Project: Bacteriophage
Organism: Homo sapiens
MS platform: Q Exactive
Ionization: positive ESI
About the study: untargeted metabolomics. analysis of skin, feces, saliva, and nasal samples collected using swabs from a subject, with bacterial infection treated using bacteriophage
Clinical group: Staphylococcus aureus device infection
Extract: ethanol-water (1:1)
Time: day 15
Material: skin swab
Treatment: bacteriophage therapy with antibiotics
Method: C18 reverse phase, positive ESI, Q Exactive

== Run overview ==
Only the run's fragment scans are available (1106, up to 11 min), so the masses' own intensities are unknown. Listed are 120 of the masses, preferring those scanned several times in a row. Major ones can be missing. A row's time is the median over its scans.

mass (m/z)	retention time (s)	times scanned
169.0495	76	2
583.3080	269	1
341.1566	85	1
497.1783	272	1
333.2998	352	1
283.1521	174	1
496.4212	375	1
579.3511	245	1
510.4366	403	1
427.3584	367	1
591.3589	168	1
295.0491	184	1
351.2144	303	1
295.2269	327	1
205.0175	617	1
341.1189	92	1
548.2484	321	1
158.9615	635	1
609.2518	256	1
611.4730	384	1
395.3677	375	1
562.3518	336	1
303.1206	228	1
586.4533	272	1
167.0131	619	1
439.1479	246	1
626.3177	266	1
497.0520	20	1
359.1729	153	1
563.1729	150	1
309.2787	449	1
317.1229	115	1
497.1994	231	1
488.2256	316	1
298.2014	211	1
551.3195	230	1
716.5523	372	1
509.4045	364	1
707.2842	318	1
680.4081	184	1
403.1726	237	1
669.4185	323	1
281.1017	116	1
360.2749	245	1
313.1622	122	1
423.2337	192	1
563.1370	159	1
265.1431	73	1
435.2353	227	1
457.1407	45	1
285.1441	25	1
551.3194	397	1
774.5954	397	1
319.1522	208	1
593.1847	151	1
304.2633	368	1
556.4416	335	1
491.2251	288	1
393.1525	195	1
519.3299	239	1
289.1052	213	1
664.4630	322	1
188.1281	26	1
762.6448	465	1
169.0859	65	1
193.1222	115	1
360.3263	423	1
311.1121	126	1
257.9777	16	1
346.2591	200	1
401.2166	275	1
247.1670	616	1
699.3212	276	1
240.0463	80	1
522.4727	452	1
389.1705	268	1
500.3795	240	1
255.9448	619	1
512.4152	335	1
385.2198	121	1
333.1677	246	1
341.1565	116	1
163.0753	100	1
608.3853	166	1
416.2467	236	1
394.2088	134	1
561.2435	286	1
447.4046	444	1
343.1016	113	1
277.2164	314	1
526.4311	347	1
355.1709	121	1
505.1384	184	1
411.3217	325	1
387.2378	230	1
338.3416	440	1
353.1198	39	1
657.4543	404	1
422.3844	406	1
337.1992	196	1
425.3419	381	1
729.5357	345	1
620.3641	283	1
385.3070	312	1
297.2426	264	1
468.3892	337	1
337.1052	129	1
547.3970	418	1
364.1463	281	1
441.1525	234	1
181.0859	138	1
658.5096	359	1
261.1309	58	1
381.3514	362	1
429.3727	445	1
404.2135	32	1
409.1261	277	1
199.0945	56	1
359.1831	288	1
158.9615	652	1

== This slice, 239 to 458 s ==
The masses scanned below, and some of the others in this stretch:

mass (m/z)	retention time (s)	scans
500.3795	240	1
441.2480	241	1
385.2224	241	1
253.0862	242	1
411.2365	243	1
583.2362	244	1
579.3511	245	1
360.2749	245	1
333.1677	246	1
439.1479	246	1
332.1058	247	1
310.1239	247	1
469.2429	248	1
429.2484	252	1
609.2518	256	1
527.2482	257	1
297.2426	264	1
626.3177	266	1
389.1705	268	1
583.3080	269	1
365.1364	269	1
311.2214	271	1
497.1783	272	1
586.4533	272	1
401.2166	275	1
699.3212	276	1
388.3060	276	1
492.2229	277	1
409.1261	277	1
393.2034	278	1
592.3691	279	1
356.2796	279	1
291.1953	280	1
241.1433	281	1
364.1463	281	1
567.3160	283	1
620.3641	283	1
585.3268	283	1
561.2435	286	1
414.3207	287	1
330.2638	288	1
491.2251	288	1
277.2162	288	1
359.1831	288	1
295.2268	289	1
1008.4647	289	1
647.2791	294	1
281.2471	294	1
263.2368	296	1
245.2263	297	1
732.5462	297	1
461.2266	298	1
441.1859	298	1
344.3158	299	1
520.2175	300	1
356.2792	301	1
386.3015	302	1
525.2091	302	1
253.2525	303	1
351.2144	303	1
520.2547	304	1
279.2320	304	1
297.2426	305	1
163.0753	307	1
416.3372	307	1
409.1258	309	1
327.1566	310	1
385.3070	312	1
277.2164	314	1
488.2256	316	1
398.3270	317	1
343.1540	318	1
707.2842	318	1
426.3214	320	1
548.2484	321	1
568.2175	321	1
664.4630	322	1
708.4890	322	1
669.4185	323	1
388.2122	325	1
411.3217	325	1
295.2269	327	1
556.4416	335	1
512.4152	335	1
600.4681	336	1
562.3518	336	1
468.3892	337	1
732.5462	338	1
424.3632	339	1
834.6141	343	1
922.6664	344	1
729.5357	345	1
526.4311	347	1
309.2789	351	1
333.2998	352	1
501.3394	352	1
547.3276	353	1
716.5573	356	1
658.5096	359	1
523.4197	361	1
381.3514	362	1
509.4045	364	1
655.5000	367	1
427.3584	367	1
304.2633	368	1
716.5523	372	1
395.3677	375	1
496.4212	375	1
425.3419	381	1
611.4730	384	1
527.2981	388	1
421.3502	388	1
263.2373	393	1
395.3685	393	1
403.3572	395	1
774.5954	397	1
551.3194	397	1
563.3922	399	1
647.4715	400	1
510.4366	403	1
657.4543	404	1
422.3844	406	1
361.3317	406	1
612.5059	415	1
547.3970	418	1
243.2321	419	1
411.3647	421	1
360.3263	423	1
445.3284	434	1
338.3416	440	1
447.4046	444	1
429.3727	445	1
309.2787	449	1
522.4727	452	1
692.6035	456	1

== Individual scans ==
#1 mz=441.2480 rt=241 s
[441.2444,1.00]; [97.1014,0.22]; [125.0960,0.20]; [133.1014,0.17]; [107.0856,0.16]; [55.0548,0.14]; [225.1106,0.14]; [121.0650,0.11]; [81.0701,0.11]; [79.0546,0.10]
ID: Formula candidates: C23H37O8+, score 0.69. Under C23H37O8+: assigned ions: 133.1014 C10H13+, 125.0960 C8H13O+, 121.0650 C8H9O+, 107.0856 C8H11+, 97.1014 C7H13+, 81.0701 C6H9+, 79.0546 C6H7+, 55.0548 C4H7+.

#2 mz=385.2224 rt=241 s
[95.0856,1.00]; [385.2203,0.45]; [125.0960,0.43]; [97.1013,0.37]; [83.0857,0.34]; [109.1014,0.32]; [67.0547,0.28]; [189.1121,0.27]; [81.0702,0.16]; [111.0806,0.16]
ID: Best ion formula, uncertain: C20H33O7+. Another ion of the same compound would help confirm this. Confidence 0.54.
Assigned peaks:
  385.2203 C20H33O7+ (precursor)
  189.1121 C9H17O4+
  125.0960 C8H13O+
  111.0806 C7H11O+
  109.1014 C8H13+
  97.1013 C7H13+
  95.0856 C7H11+
  83.0857 C6H11+
  81.0702 C6H9+
  67.0547 C5H7+

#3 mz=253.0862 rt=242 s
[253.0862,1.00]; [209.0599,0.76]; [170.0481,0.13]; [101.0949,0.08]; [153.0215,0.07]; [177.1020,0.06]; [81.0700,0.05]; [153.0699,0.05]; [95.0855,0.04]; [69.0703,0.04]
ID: Best ion formula, uncertain: C16H13O3+. Confidence 0.52.
Candidates for C16H12O3 [M+H]+, with the chance of each:
  spiro[1,3-dioxolane-2,10'-anthracene]-9'-one, O=C1c2ccccc2C2(OCCO2)c2ccccc21: 0.48
  none of these: 0.52
Assigned peaks:
  253.0862 C16H13O3+ (precursor)
  209.0599 C14H9O2+ (loss of C2H4O)
  153.0699 C12H9+

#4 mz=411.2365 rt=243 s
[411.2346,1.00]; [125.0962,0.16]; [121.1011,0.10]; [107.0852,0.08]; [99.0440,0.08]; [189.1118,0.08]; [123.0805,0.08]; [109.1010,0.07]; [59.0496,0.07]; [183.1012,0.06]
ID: By mass alone: 125.0962 C8H13O+, 123.0805 C8H11O+, 121.1011 C9H13+, 109.1010 C8H13+, 107.0852 C8H11+, 99.0440 C5H7O2+, 59.0496 C3H7O+.

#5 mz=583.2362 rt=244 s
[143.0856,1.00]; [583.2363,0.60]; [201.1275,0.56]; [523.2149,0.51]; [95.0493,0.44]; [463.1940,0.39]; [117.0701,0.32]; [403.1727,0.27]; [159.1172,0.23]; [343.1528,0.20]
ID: Best ion formula, uncertain: C26H40NaO13+. Confidence 0.74.
Assigned peaks:
  583.2363 C26H40NaO13+ (precursor)
  523.2149 C24H36NaO11+ (loss of C2H4O2)
  463.1940 C22H32NaO9+
  403.1727 C20H28NaO7+
  343.1528 C18H24NaO5+
  201.1275 C14H17O+
  159.1172 C12H15+
  143.0856 C11H11+
  117.0701 C9H9+
  95.0493 C6H7O+

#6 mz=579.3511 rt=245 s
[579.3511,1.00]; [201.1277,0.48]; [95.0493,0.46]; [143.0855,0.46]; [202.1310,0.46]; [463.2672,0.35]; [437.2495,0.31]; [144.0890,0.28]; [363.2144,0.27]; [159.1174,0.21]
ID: By mass alone: 159.1174 C12H15+, 143.0855 C11H11+, 95.0493 C6H7O+.

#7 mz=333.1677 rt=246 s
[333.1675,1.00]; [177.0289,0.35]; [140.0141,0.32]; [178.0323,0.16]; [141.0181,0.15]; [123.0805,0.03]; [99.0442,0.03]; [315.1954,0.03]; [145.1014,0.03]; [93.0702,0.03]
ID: Best ion formula, uncertain: C17H26NaO5+. This scan alone may not settle the call.

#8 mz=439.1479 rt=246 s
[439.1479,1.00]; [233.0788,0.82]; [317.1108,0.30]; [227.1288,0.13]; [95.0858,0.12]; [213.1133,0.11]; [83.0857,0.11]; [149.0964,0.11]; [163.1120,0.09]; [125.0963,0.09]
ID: Ion C21H24N2NaO7+, likely [M+Na]+ of C21H24N2O7; structure open. Confidence 0.81. Class: Benzene and substituted derivatives.
Assigned peaks:
  439.1479 C21H24N2NaO7+ (precursor)
  317.1108 C14H18N2NaO5+
  233.0788 C11H14NaO4+
  227.1288 C12H19O4+
  213.1133 C11H17O4+
  163.1120 C11H15O+
  149.0964 C10H13O+
  125.0963 C8H13O+
  95.0858 C7H11+
  83.0857 C6H11+

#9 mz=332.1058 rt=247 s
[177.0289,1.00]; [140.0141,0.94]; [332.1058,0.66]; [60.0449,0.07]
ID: Best ion formula, uncertain: C12H24NNaO4PS+. Confidence 0.52.
Assigned peaks:
  332.1058 C12H24NNaO4PS+ (precursor)
  177.0289 C4H11NaO4P+
  60.0449 C2H6NO+

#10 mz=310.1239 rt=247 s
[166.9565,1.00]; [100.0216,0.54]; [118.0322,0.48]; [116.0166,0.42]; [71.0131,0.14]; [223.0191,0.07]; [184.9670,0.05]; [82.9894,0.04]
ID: Best ion formula, uncertain: C12H25NO4PS+. Confidence 0.67.
Candidates for C12H24NO4PS [M+H]+, with the chance of each:
  CCCCOP(=O)(OCCCC)SC=CC(=O)NC (in silico): 0.13
  none of these: 0.87
Assigned peaks:
  223.0191 C7H12O4PS+ (loss of C5H13N)
  166.9565 C3H4O4PS+
  118.0322 C4H8NOS+
  116.0166 C4H6NOS+
  100.0216 C4H6NS+
  82.9894 H4O3P+

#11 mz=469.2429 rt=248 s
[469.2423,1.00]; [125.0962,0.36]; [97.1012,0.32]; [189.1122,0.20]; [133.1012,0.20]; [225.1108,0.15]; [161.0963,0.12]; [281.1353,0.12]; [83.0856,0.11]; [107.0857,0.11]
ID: Best ion formula, uncertain: C24H37O9+. Confidence 0.57.
Assigned peaks:
  469.2423 C24H37O9+ (precursor)
  189.1122 C9H17O4+
  161.0963 C11H13O+
  133.1012 C10H13+
  125.0962 C8H13O+
  107.0857 C8H11+
  97.1012 C7H13+
  83.0856 C6H11+

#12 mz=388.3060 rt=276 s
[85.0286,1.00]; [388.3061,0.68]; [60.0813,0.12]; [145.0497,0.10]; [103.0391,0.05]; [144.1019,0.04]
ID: acylcarnitine; CAR 14:0;O; C21H41NO5; [M+H]+.
Assigned peaks:
  388.3061 C21H42NO5+ (precursor)
  145.0497 C6H9O4+
  144.1019 C7H14NO2+
  103.0391 C4H7O3+
  85.0286 C4H5O2+
  60.0813 C3H10N+

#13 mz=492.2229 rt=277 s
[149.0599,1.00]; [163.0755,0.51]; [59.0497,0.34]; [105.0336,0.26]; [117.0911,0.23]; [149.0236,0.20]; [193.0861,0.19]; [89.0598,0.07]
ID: Ion C25H34NO9+, likely [M+NH4]+ of C25H30O9; structure open. Confidence 0.99.
Assigned peaks:
  193.0861 C11H13O3+
  163.0755 C10H11O2+
  149.0599 C9H9O2+
  149.0236 C8H5O3+
  117.0911 C6H13O2+
  105.0336 C7H5O+
  89.0598 C4H9O2+
  59.0497 C3H7O+

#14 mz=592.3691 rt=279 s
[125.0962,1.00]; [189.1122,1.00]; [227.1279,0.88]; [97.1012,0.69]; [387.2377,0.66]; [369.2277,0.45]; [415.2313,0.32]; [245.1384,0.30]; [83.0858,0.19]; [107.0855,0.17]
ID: Ion C29H54NO11+, likely [M+NH4]+ of C29H50O11; structure open. Confidence 1.00.
Assigned peaks:
  387.2377 C20H35O7+
  369.2277 C20H33O6+
  245.1384 C12H21O5+
  227.1279 C12H19O4+
  189.1122 C9H17O4+
  125.0962 C8H13O+
  107.0855 C8H11+
  97.1012 C7H13+
  83.0858 C6H11+

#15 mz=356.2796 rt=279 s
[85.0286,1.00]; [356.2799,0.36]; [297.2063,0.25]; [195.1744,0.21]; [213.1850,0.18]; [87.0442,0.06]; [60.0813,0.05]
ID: Fragments are those of a acylcarnitine. Mass fits CAR 13:1, C20H37NO4, as [M+H]+. Double-bond position and branching are not determined.
Assigned peaks:
  356.2799 C20H38NO4+ (precursor)
  297.2063 C17H29O4+ (loss of C3H9N)
  213.1850 C13H25O2+
  195.1744 C13H23O+
  87.0442 C4H7O2+
  85.0286 C4H5O2+
  60.0813 C3H10N+

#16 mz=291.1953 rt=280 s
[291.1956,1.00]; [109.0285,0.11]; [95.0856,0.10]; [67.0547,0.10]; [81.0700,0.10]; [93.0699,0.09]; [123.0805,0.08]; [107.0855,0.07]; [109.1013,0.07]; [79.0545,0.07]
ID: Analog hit: FA 18:3;O2 | [M+H-H2O]+ | delta -2.0157 | -H2. (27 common, 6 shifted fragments) Ion formula C18H27O3+. The formula is firmer than the structure.
Assigned peaks:
  291.1956 C18H27O3+ (precursor)
  123.0805 C8H11O+
  109.1013 C8H13+
  107.0855 C8H11+
  95.0856 C7H11+
  93.0699 C7H9+
  81.0700 C6H9+
  79.0545 C6H7+
  67.0547 C5H7+

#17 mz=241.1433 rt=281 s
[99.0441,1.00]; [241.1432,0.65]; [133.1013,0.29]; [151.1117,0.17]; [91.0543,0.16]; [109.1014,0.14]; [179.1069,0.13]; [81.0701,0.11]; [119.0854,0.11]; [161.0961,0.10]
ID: Composition C13H21O4+; not identified further. Confidence 0.95.
Candidates for C13H20O4 [M+H]+, with the chance of each:
  O=C1CCCC=CCCCCC(=O)OCCO1 (in silico): 0.07
  5,8-dioxaspiro[2.12]pentadecane-4,9-dione, O=C1CCCCCCC2(CC2)C(=O)OCCO1: 0.03
  none of these: 0.90
Assigned peaks:
  241.1432 C13H21O4+ (precursor)
  179.1069 C11H15O2+ (loss of C2H6O2)
  161.0961 C11H13O+
  151.1117 C10H15O+ (loss of C3H6O3)
  133.1013 C10H13+
  119.0854 C9H11+
  109.1014 C8H13+
  99.0441 C5H7O2+
  91.0543 C7H7+
  81.0701 C6H9+

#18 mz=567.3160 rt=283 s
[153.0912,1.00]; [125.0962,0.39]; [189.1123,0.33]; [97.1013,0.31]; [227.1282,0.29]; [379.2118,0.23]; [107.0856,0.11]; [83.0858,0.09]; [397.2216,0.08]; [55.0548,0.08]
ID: Best ion formula, uncertain: C30H47O10+. Another ion of the same compound would help confirm this. Confidence 0.85.
Assigned peaks:
  397.2216 C21H33O7+
  379.2118 C21H31O6+
  227.1282 C12H19O4+
  189.1123 C9H17O4+
  153.0912 C9H13O2+
  125.0962 C8H13O+
  107.0856 C8H11+
  97.1013 C7H13+
  83.0858 C6H11+
  55.0548 C4H7+

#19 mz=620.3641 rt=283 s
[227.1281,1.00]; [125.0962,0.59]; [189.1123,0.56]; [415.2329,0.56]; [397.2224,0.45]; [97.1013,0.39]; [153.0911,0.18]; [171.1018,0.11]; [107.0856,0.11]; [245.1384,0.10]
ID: Best ion formula, uncertain: C30H54NO12+.
Assigned peaks:
  415.2329 C21H35O8+
  397.2224 C21H33O7+
  245.1384 C12H21O5+
  227.1281 C12H19O4+
  189.1123 C9H17O4+
  171.1018 C9H15O3+
  153.0911 C9H13O2+
  125.0962 C8H13O+
  107.0856 C8H11+
  97.1013 C7H13+

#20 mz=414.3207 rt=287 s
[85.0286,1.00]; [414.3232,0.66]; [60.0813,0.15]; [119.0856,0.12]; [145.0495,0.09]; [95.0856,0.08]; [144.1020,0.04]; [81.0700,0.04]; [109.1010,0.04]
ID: Fragments are those of a acylcarnitine. Mass fits CAR 16:1;O, C23H43NO5, as [M+H]+.
Assigned peaks:
  414.3232 C23H44NO5+ (precursor)
  145.0495 C6H9O4+
  144.1020 C7H14NO2+
  119.0856 C9H11+
  109.1010 C8H13+
  95.0856 C7H11+
  85.0286 C4H5O2+
  81.0700 C6H9+
  60.0813 C3H10N+

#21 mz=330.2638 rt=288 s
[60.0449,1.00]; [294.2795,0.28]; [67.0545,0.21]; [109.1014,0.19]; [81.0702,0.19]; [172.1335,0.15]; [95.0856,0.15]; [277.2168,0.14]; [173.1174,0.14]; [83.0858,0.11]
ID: Composition C18H36NO4+; not identified further. Confidence 1.00.
Assigned peaks:
  277.2168 C18H29O2+ (loss of 2 H2O + NH3)
  173.1174 C9H17O3+
  172.1335 C9H18NO2+
  109.1014 C8H13+
  95.0856 C7H11+
  83.0858 C6H11+
  81.0702 C6H9+
  67.0545 C5H7+
  60.0449 C2H6NO+

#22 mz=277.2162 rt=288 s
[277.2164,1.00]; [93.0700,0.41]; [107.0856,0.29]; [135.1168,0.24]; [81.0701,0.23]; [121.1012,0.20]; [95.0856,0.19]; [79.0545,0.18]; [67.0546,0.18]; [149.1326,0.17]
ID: Composition C18H29O2+; not identified further. Confidence 1.00.
Assigned peaks:
  277.2164 C18H29O2+ (precursor)
  149.1326 C11H17+
  135.1168 C10H15+
  121.1012 C9H13+
  107.0856 C8H11+
  95.0856 C7H11+
  93.0700 C7H9+
  81.0701 C6H9+
  79.0545 C6H7+
  67.0546 C5H7+

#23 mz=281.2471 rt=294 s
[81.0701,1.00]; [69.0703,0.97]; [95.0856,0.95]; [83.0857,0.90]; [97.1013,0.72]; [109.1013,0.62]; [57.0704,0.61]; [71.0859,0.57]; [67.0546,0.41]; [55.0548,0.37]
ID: Composition C18H33O2+; not identified further. Confidence 1.00. Class: Fatty Acyls.
Assigned peaks:
  109.1013 C8H13+
  97.1013 C7H13+
  95.0856 C7H11+
  83.0857 C6H11+
  81.0701 C6H9+
  71.0859 C5H11+
  69.0703 C5H9+
  67.0546 C5H7+
  57.0704 C4H9+
  55.0548 C4H7+

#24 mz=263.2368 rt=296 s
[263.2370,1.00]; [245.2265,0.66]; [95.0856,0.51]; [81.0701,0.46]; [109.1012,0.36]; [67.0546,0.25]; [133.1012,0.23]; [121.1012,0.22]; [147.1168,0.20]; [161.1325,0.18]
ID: Composition C18H31O+; not identified further. Confidence 1.00.
Assigned peaks:
  263.2370 C18H31O+ (precursor)
  245.2265 C18H29+ (loss of H2O)
  161.1325 C12H17+
  147.1168 C11H15+
  133.1012 C10H13+
  121.1012 C9H13+
  109.1012 C8H13+
  95.0856 C7H11+
  81.0701 C6H9+
  67.0546 C5H7+

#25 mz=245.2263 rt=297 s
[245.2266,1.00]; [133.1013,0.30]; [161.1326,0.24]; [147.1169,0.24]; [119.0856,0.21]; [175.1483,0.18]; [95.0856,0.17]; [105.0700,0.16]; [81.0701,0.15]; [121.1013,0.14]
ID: Composition C18H29+; not identified further. Confidence 1.00.
Assigned peaks:
  245.2266 C18H29+ (precursor)
  175.1483 C13H19+ (loss of C5H10)
  161.1326 C12H17+ (loss of C6H12)
  147.1169 C11H15+ (loss of C7H14)
  133.1013 C10H13+
  121.1013 C9H13+
  119.0856 C9H11+
  105.0700 C8H9+
  95.0856 C7H11+
  81.0701 C6H9+

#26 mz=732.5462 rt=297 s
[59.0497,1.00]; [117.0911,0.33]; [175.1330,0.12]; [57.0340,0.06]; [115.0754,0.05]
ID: PPG (12), CC(O)COC(C)COC(C)COC(C)COC(C)COC(C)COC(C)COC(C)COC(C)COC(C)COC(C)COC(C)CO; C36H74O13, [M+NH4]+. No standard was run. Confidence 0.95. Class: Organooxygen compounds.
Candidates for C36H74O13 [M+NH4]+, with the chance of each:
  PPG (12), CC(O)COC(C)COC(C)COC(C)COC(C)COC(C)COC(C)COC(C)COC(C)COC(C)COC(C)COC(C)CO: 0.95
  none of these: 0.05
Assigned peaks:
  175.1330 C9H19O3+
  117.0911 C6H13O2+
  115.0754 C6H11O2+
  59.0497 C3H7O+
  57.0340 C3H5O+

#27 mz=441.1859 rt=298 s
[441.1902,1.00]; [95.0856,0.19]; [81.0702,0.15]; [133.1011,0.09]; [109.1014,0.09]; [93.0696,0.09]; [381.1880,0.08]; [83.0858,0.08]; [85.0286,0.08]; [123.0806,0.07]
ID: By mass alone: 133.1011 C10H13+, 123.0806 C8H11O+, 109.1014 C8H13+, 95.0856 C7H11+, 93.0696 C7H9+, 85.0286 C4H5O2+, 83.0858 C6H11+, 81.0702 C6H9+.

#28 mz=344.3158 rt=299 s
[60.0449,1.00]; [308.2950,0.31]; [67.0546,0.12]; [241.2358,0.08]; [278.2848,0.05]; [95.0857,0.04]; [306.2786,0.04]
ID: Ion C20H42NO3+, likely [M+H]+ of C20H41NO3; structure open. Confidence 0.96.
Assigned peaks:
  308.2950 C20H38NO+ (loss of 2 H2O)
  278.2848 C19H36N+
  95.0857 C7H11+
  67.0546 C5H7+
  60.0449 C2H6NO+

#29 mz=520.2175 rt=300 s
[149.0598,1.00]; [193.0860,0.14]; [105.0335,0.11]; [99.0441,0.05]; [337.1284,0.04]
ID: Ion C26H34NO10+, likely [M+NH4]+ of C26H30O10; structure open. Confidence 0.97. Class: Benzene and substituted derivatives.
Candidates for C26H30O10 [M+NH4]+, with the chance of each:
  O=C(CCC(=O)OCCOCCOC(=O)c1ccccc1)OCCOCCOC(=O)c1ccccc1 (in silico): 0.23
  none of these: 0.77
Assigned peaks:
  337.1284 C17H21O7+
  193.0860 C11H13O3+
  149.0598 C9H9O2+
  105.0335 C7H5O+
  99.0441 C5H7O2+

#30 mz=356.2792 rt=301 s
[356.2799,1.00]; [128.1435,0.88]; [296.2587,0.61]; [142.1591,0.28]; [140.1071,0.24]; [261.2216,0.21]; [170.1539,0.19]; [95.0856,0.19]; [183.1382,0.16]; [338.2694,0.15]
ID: Ion C20H38NO4+, likely [M+H]+ of C20H37NO4; structure open. Confidence 0.83.
Assigned peaks:
  356.2799 C20H38NO4+ (precursor)
  338.2694 C20H36NO3+ (loss of H2O)
  296.2587 C18H34NO2+ (loss of C2H4O2)
  261.2216 C18H29O+
  183.1382 C11H19O2+
  170.1539 C10H20NO+
  142.1591 C9H20N+
  140.1071 C8H14NO+
  128.1435 C8H18N+
  95.0856 C7H11+

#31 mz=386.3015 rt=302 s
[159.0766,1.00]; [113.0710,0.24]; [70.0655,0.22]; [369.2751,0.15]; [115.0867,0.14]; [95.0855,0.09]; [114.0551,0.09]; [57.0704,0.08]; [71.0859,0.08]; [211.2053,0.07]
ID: Neutral formula C20H39N3O4 ([M+H]+); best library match Citrulline-C14:0, SMILES CCCCCCCCCCCCCC(=O)NC(CCCNC(N)=O)C(=O)O. Chain isomers are possible.
Assigned peaks:
  159.0766 C6H11N2O3+
  115.0867 C5H11N2O+
  114.0551 C5H8NO2+
  113.0710 C5H9N2O+
  95.0855 C7H11+
  71.0859 C5H11+
  70.0655 C4H8N+
  57.0704 C4H9+

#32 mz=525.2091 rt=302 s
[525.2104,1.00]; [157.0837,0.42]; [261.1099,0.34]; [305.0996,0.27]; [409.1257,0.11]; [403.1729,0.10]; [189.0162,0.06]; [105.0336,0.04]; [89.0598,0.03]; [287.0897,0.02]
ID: Ion C27H34NaO9+, likely [M+Na]+ of C27H34O9; structure open. Confidence 0.99. Class: Benzene and substituted derivatives.
Assigned peaks:
  525.2104 C27H34NaO9+ (precursor)
  409.1257 C21H22NaO7+
  403.1729 C20H28NaO7+
  305.0996 C14H18NaO6+
  287.0897 C14H16NaO5+
  261.1099 C13H18NaO4+
  189.0162 C8H6NaO4+
  157.0837 C6H14NaO3+
  105.0336 C7H5O+
  89.0598 C4H9O2+

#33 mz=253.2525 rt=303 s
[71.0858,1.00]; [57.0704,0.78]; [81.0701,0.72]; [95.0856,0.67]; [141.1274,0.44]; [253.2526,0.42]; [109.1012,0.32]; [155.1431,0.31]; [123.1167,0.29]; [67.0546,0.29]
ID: Composition C17H33O+; not identified further. Confidence 1.00. Class: Fatty Acyls.
Assigned peaks:
  253.2526 C17H33O+ (precursor)
  155.1431 C10H19O+ (loss of C7H14)
  141.1274 C9H17O+
  123.1167 C9H15+
  109.1012 C8H13+
  95.0856 C7H11+
  81.0701 C6H9+
  71.0858 C5H11+
  67.0546 C5H7+
  57.0704 C4H9+

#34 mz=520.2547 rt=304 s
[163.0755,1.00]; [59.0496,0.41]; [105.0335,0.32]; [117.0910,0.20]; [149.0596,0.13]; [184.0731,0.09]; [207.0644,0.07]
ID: Elutes with scan 32, and together they fit one molecule, C27H34O9, as [M+Na]+ there and [M+NH4]+ here. The ion is then C27H38NO9+.
Assigned peaks:
  207.0644 C11H11O4+
  163.0755 C10H11O2+
  149.0596 C9H9O2+
  117.0910 C6H13O2+
  105.0335 C7H5O+
  59.0496 C3H7O+

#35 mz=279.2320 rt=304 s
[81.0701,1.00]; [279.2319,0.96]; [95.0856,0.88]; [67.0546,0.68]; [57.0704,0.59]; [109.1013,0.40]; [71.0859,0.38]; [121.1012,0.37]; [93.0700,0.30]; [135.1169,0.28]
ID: Composition C18H31O2+; not identified further. Confidence 1.00.
Assigned peaks:
  279.2319 C18H31O2+ (precursor)
  135.1169 C10H15+
  121.1012 C9H13+
  109.1013 C8H13+
  95.0856 C7H11+
  93.0700 C7H9+
  81.0701 C6H9+
  71.0859 C5H11+
  67.0546 C5H7+
  57.0704 C4H9+

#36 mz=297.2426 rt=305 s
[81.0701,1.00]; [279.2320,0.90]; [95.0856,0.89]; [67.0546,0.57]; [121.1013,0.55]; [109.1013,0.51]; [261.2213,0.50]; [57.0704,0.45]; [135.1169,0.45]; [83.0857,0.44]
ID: Composition C18H33O3+; not identified further. Confidence 1.00.
Assigned peaks:
  279.2320 C18H31O2+ (loss of H2O)
  261.2213 C18H29O+ (loss of 2 H2O)
  135.1169 C10H15+
  121.1013 C9H13+
  109.1013 C8H13+
  95.0856 C7H11+
  83.0857 C6H11+
  81.0701 C6H9+
  67.0546 C5H7+
  57.0704 C4H9+

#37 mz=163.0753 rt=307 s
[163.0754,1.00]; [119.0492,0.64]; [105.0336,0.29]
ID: Composition C10H11O2+; not identified further. Confidence 1.00.
Assigned peaks:
  163.0754 C10H11O2+ (precursor)
  119.0492 C8H7O+ (loss of C2H4O)
  105.0336 C7H5O+ (loss of C3H6O)

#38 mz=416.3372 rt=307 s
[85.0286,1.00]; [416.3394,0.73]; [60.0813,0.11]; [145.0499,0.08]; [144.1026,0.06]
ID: Lipid: CAR 16:0;O (C23H45NO5, [M+H]+).
Assigned peaks:
  416.3394 C23H46NO5+ (precursor)
  145.0499 C6H9O4+
  144.1026 C7H14NO2+
  85.0286 C4H5O2+
  60.0813 C3H10N+

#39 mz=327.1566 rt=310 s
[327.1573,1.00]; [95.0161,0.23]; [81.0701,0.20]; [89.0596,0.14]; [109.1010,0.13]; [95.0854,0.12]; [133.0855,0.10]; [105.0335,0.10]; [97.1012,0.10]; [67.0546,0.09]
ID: By mass alone: 109.1010 C8H13+, 97.1012 C7H13+, 95.0854 C7H11+, 89.0596 C4H9O2+, 81.0701 C6H9+, 67.0546 C5H7+. Commonly read as 89.0596 (polyethylene glycol unit), though other structures fit.

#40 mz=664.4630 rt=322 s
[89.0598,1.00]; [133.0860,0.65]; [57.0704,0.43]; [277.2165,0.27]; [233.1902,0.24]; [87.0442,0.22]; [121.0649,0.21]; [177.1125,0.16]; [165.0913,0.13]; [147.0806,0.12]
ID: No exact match. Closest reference: Nonoxynol-9, CCCCCCCCCc1ccc(OCCOCCOCCOCCOCCOCCOCCOCCOCCO)cc1 ([M+NH4]+ 634.4525), shifted by +30.0106 (+CH2O). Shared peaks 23, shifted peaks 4. Ion C34H66NO11+, neutral C34H62O11. Treat the relationship as a lead only.
Assigned peaks:
  277.2165 C18H29O2+
  177.1125 C8H17O4+
  165.0913 C10H13O2+
  147.0806 C10H11O+
  133.0860 C6H13O3+
  121.0649 C8H9O+
  89.0598 C4H9O2+
  87.0442 C4H7O2+
  57.0704 C4H9+

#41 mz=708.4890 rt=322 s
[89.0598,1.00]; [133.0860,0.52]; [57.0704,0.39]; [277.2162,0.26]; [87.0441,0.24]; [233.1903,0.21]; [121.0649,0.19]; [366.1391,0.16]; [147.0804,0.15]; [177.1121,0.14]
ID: [M+NH4]+ of C36H66O12; best candidate, uncertain: Octoxynol-11, CC(C)(C)CC(C)(C)c1ccc(OCCOCCOCCOCCOCCOCCOCCOCCOCCOCCOCCO)cc1. Confidence 0.62. Class: Benzene and substituted derivatives.
Candidates for C36H66O12 [M+NH4]+, with the chance of each:
  Octoxynol-11, CC(C)(C)CC(C)(C)c1ccc(OCCOCCOCCOCCOCCOCCOCCOCCOCCOCCOCCO)cc1: 0.62
  CCCCCCCCc1ccc(OCCOCCOCCOCCOCCOCCOCCOCCOCCOCCOCCO)cc1: 0.03
  none of these: 0.35
Assigned peaks:
  366.1391 C14H24NO10+
  277.2162 C18H29O2+
  233.1903 C16H25O+
  177.1121 C8H17O4+
  147.0804 C10H11O+
  133.0860 C6H13O3+
  121.0649 C8H9O+
  89.0598 C4H9O2+
  87.0441 C4H7O2+
  57.0704 C4H9+

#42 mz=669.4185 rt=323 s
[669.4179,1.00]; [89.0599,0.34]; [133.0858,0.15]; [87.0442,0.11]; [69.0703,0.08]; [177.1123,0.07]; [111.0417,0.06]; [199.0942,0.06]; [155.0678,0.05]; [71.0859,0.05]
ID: Comes out with scan 40, and together they fit one molecule, C34H62O11, as [M+NH4]+ there and [M+Na]+ here. The ion is then C34H62NaO11+.
Assigned peaks:
  669.4179 C34H62NaO11+ (precursor)
  199.0942 C8H16NaO4+
  177.1123 C8H17O4+
  155.0678 C6H12NaO3+
  133.0858 C6H13O3+
  111.0417 C4H8NaO2+
  89.0599 C4H9O2+
  87.0442 C4H7O2+
  71.0859 C5H11+
  69.0703 C5H9+

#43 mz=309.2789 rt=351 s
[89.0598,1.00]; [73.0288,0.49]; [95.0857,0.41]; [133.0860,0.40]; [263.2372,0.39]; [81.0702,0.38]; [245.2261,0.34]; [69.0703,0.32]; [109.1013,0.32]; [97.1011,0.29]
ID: Tentatively the lipid FA 18:2 ethyl ester (C20H36O2, [M+H]+). Confidence 0.51.
Assigned peaks:
  263.2372 C18H31O+ (loss of C2H6O)
  245.2261 C18H29+
  109.1013 C8H13+
  97.1011 C7H13+
  95.0857 C7H11+
  81.0702 C6H9+
  73.0288 C3H5O2+
  69.0703 C5H9+

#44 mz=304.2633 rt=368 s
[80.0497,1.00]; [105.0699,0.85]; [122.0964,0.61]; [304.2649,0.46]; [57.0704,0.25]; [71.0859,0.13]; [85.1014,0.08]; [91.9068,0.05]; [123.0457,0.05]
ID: [M+H]+ of C20H33NO; probably Phenylethylamide 303.3, CCCCCCCCCCCC(=O)NCCc1ccccc1 or a near isomer. Confidence 0.75.
Assigned peaks:
  304.2649 C20H34NO+ (precursor)
  122.0964 C8H12N+
  105.0699 C8H9+
  85.1014 C6H13+
  80.0497 C5H6N+
  71.0859 C5H11+
  57.0704 C4H9+

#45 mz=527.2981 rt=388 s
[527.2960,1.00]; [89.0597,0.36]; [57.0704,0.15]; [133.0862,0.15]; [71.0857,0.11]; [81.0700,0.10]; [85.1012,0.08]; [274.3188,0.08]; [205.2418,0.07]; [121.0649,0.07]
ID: Formula candidates: C24H48O10P+, score 0.63; C29H44NaO7+, score 0.27. If right, neutral C24H47O10P, [M+H]+. Under C24H48O10P+: assigned product ions: 133.0862 C6H13O3+, 121.0649 C8H9O+, 89.0597 C4H9O2+, 85.1012 C6H13+, 81.0700 C6H9+, 71.0857 C5H11+, 57.0704 C4H9+.

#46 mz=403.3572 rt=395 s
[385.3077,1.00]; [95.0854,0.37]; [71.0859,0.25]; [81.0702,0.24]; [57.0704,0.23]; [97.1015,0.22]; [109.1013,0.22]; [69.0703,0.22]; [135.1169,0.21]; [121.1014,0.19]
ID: Composition C27H47O2+; not identified further. Confidence 1.00. Class: Steroids and steroid derivatives.
Candidates for C27H46O2 [M+H]+, with the chance of each:
  4beta-hydroxy-cholesterol (LMST01010014), CC(C)CCCC(C)C1CCC2C3CC=C4C(O)C(O)CCC4(C)C3CCC12C: 0.28
  5Alpha-Cholestan-3Beta-Ol-6-One, CC(C)CCCC(C)C1CCC2C3CC(=O)C4CC(O)CCC4(C)C3CCC12C: 0.11
  CC(C)CCCC(C)C1CCC2C3CC4OC45CC(O)CCC5(C)C3CCC12C: 0.10
  7alpha-Hydroxycholesterol, CC(C)CCCC(C)C1CCC2C3C(O)C=C4CC(O)CCC4(C)C3CCC12C: 0.07
  CCC(C)CCC(C)C1CCC2C3CC(=O)C4CC(O)CCC4(C)C3CCC12C: 0.06
  none of these: 0.38
Assigned peaks:
  135.1169 C10H15+
  121.1014 C9H13+
  109.1013 C8H13+
  97.1015 C7H13+
  95.0854 C7H11+
  81.0702 C6H9+
  71.0859 C5H11+
  69.0703 C5H9+
  57.0704 C4H9+

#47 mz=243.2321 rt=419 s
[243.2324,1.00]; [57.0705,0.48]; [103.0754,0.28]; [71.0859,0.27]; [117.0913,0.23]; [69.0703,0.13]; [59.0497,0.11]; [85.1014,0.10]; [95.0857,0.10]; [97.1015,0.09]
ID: Ion C15H31O2+, likely [M+H]+ of C15H30O2; structure open. Confidence 0.97. Class: Fatty Acyls.
Candidates for C15H30O2 [M+H]+, with the chance of each:
  Pentadecanoic acid, CCCCCCCCCCCCCCC(=O)O: 0.12
  Methyl tetradecanoate, CCCCCCCCCCCCCC(=O)OC: 0.04
  none of these: 0.84
Assigned peaks:
  243.2324 C15H31O2+ (precursor)
  117.0913 C6H13O2+
  103.0754 C5H11O2+
  97.1015 C7H13+
  95.0857 C7H11+
  85.1014 C6H13+
  71.0859 C5H11+
  69.0703 C5H9+
  59.0497 C3H7O+
  57.0705 C4H9+

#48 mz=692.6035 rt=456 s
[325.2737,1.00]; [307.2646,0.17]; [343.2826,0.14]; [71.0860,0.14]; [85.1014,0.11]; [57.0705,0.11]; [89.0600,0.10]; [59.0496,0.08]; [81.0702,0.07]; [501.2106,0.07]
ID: Formula candidates: C39H82NO8+, score 0.80. Under C39H82NO8+: fragments: 325.2737 C20H37O3+, 85.1014 C6H13+, 81.0702 C6H9+, 71.0860 C5H11+, 59.0496 C3H7O+, 57.0705 C4H9+.

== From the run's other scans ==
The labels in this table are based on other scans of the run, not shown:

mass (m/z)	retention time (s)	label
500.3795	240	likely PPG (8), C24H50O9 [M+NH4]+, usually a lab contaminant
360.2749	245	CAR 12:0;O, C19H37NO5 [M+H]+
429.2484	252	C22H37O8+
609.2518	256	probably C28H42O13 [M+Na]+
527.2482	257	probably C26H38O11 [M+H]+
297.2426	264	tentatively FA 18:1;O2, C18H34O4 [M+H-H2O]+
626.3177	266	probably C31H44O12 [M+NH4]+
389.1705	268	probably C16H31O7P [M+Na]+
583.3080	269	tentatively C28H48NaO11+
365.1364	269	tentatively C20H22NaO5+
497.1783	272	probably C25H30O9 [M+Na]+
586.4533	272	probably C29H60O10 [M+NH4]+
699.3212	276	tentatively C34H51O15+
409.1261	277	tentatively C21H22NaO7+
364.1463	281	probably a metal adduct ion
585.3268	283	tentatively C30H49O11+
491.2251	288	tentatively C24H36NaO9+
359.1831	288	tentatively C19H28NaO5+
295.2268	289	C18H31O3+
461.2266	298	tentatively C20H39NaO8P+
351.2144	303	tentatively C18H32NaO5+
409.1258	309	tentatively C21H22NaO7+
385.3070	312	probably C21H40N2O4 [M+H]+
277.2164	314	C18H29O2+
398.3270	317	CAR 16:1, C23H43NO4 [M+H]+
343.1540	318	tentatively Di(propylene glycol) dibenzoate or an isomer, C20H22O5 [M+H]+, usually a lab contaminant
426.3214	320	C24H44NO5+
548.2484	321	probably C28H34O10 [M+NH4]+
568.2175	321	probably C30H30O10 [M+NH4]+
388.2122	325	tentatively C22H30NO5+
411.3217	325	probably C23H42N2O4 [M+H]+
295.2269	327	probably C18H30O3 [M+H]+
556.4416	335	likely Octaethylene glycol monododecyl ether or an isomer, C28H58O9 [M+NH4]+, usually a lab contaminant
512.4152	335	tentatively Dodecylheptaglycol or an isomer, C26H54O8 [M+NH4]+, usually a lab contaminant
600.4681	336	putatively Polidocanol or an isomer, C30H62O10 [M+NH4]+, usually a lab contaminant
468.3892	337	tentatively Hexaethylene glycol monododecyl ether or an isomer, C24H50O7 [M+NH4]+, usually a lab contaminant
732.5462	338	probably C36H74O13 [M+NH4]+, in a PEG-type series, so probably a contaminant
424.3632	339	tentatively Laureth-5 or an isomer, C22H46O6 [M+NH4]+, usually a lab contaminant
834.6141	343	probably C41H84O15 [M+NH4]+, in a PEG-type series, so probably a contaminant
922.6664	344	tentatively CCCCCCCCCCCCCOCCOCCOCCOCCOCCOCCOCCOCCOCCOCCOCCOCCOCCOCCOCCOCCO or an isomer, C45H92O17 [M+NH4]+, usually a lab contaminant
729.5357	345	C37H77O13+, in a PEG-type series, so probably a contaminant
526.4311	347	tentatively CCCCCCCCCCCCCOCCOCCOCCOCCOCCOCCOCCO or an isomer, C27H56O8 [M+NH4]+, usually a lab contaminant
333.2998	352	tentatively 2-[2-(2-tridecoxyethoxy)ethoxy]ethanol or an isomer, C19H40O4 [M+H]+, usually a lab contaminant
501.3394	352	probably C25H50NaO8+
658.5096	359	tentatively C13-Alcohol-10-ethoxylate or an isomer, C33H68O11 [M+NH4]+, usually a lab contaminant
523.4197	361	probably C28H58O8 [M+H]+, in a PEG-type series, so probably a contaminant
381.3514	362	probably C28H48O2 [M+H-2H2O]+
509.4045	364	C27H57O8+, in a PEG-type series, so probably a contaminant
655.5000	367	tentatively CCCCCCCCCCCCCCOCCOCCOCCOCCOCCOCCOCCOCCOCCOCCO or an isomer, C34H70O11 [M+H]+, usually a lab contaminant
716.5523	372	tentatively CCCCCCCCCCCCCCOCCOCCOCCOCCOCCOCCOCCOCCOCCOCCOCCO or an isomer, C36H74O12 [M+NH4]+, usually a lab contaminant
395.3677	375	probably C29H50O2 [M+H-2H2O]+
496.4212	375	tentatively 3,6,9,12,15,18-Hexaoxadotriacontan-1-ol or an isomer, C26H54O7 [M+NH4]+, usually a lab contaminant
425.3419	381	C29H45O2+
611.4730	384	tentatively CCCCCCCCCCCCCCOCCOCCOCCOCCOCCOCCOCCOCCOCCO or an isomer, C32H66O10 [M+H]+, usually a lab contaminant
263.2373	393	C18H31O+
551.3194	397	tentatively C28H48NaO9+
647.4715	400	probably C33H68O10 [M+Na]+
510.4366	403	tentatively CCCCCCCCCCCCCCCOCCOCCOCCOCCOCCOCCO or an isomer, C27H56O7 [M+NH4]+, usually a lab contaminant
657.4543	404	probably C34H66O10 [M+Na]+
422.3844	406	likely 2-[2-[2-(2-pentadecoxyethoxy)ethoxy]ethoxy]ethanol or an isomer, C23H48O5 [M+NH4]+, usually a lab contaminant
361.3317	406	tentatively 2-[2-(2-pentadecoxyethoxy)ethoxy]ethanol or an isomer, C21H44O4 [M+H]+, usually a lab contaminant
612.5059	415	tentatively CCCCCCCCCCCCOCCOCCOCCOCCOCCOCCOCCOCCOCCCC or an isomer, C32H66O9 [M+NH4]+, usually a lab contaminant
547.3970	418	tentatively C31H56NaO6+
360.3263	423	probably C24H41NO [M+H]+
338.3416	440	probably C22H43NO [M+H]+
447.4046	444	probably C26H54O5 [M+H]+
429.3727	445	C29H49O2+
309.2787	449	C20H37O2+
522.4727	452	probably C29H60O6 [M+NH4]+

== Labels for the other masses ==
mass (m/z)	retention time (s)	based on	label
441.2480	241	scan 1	unassigned
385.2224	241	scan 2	tentatively C20H33O7+
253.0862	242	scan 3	tentatively C16H13O3+
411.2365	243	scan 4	unassigned
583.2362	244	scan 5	tentatively C26H40NaO13+
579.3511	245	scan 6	unassigned
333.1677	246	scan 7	tentatively C17H26NaO5+
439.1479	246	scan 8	probably C21H24N2O7 [M+Na]+
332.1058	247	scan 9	tentatively C12H24NNaO4PS+
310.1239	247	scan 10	tentatively C12H25NO4PS+
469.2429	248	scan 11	tentatively C24H37O9+
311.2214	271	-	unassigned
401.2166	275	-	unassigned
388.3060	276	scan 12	CAR 14:0;O, C21H41NO5 [M+H]+
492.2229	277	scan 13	probably C25H30O9 [M+NH4]+
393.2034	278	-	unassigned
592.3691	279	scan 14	probably C29H50O11 [M+NH4]+
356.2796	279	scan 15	CAR 13:1, C20H37NO4 [M+H]+
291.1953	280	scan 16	C18H27O3+
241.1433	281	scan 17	C13H21O4+
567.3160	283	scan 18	tentatively C30H47O10+
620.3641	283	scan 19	tentatively C30H54NO12+
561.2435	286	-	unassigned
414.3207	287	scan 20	CAR 16:1;O, C23H43NO5 [M+H]+
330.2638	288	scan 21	C18H36NO4+
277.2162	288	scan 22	C18H29O2+
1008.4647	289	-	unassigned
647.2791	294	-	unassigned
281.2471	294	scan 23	C18H33O2+
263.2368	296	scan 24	C18H31O+
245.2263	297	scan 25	C18H29+
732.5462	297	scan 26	PPG (12), C36H74O13 [M+NH4]+, usually a lab contaminant
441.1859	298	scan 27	unassigned
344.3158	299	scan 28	probably C20H41NO3 [M+H]+
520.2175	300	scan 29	probably C26H30O10 [M+NH4]+
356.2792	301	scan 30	probably C20H37NO4 [M+H]+
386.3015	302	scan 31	putatively Citrulline-C14:0 or an isomer, C20H39N3O4 [M+H]+
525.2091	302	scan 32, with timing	probably [M+Na]+ of the molecule that gives 520.2547 (C27H34O9)
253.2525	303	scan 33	C17H33O+
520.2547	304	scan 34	probably C27H34O9 [M+NH4]+
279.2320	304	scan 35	C18H31O2+
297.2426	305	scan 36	C18H33O3+
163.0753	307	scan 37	C10H11O2+
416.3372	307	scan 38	CAR 16:0;O, C23H45NO5 [M+H]+
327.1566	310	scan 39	unassigned
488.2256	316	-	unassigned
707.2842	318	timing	probably [2M+Na]+ of the molecule that gives 343.1540 (tentatively Di(propylene glycol) dibenzoate or an isomer), usually a lab contaminant
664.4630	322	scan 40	probably C34H62O11 [M+NH4]+, in a PEG-type series, so probably a contaminant
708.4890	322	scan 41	tentatively Octoxynol-11, C36H66O12 [M+NH4]+, usually a lab contaminant
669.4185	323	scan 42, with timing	probably [M+Na]+ of the molecule that gives 664.4630 (C34H62O11), in a PEG-type series, so probably a contaminant
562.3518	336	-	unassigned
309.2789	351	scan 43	tentatively FA 18:2 ethyl ester, C20H36O2 [M+H]+
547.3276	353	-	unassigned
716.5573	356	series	likely an ethoxylated polymer, in a series 44.026 Da apart in neutral mass
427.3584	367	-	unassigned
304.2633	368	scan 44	likely Phenylethylamide 303.3 or an isomer, C20H33NO [M+H]+
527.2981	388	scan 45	unassigned
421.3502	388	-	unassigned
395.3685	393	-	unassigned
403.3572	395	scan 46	C27H47O2+
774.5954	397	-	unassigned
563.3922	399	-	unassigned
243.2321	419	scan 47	probably C15H30O2 [M+H]+
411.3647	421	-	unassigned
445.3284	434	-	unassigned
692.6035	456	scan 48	unassigned

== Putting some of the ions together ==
- At 304 s, 2 masses probably come from one molecule, C27H34O9: 520.2547 [M+NH4]+ and 525.2091 [M+Na]+.
- At 318 s, 2 masses probably come from one molecule, tentatively Di(propylene glycol) dibenzoate or an isomer (C20H22O5), usually a lab contaminant: 343.1540 [M+H]+ and 707.2842 [2M+Na]+.
- At 322 s, 2 masses probably come from one molecule, C34H62O11, in a PEG-type series, so probably a contaminant: 664.4630 [M+NH4]+ and 669.4185 [M+Na]+.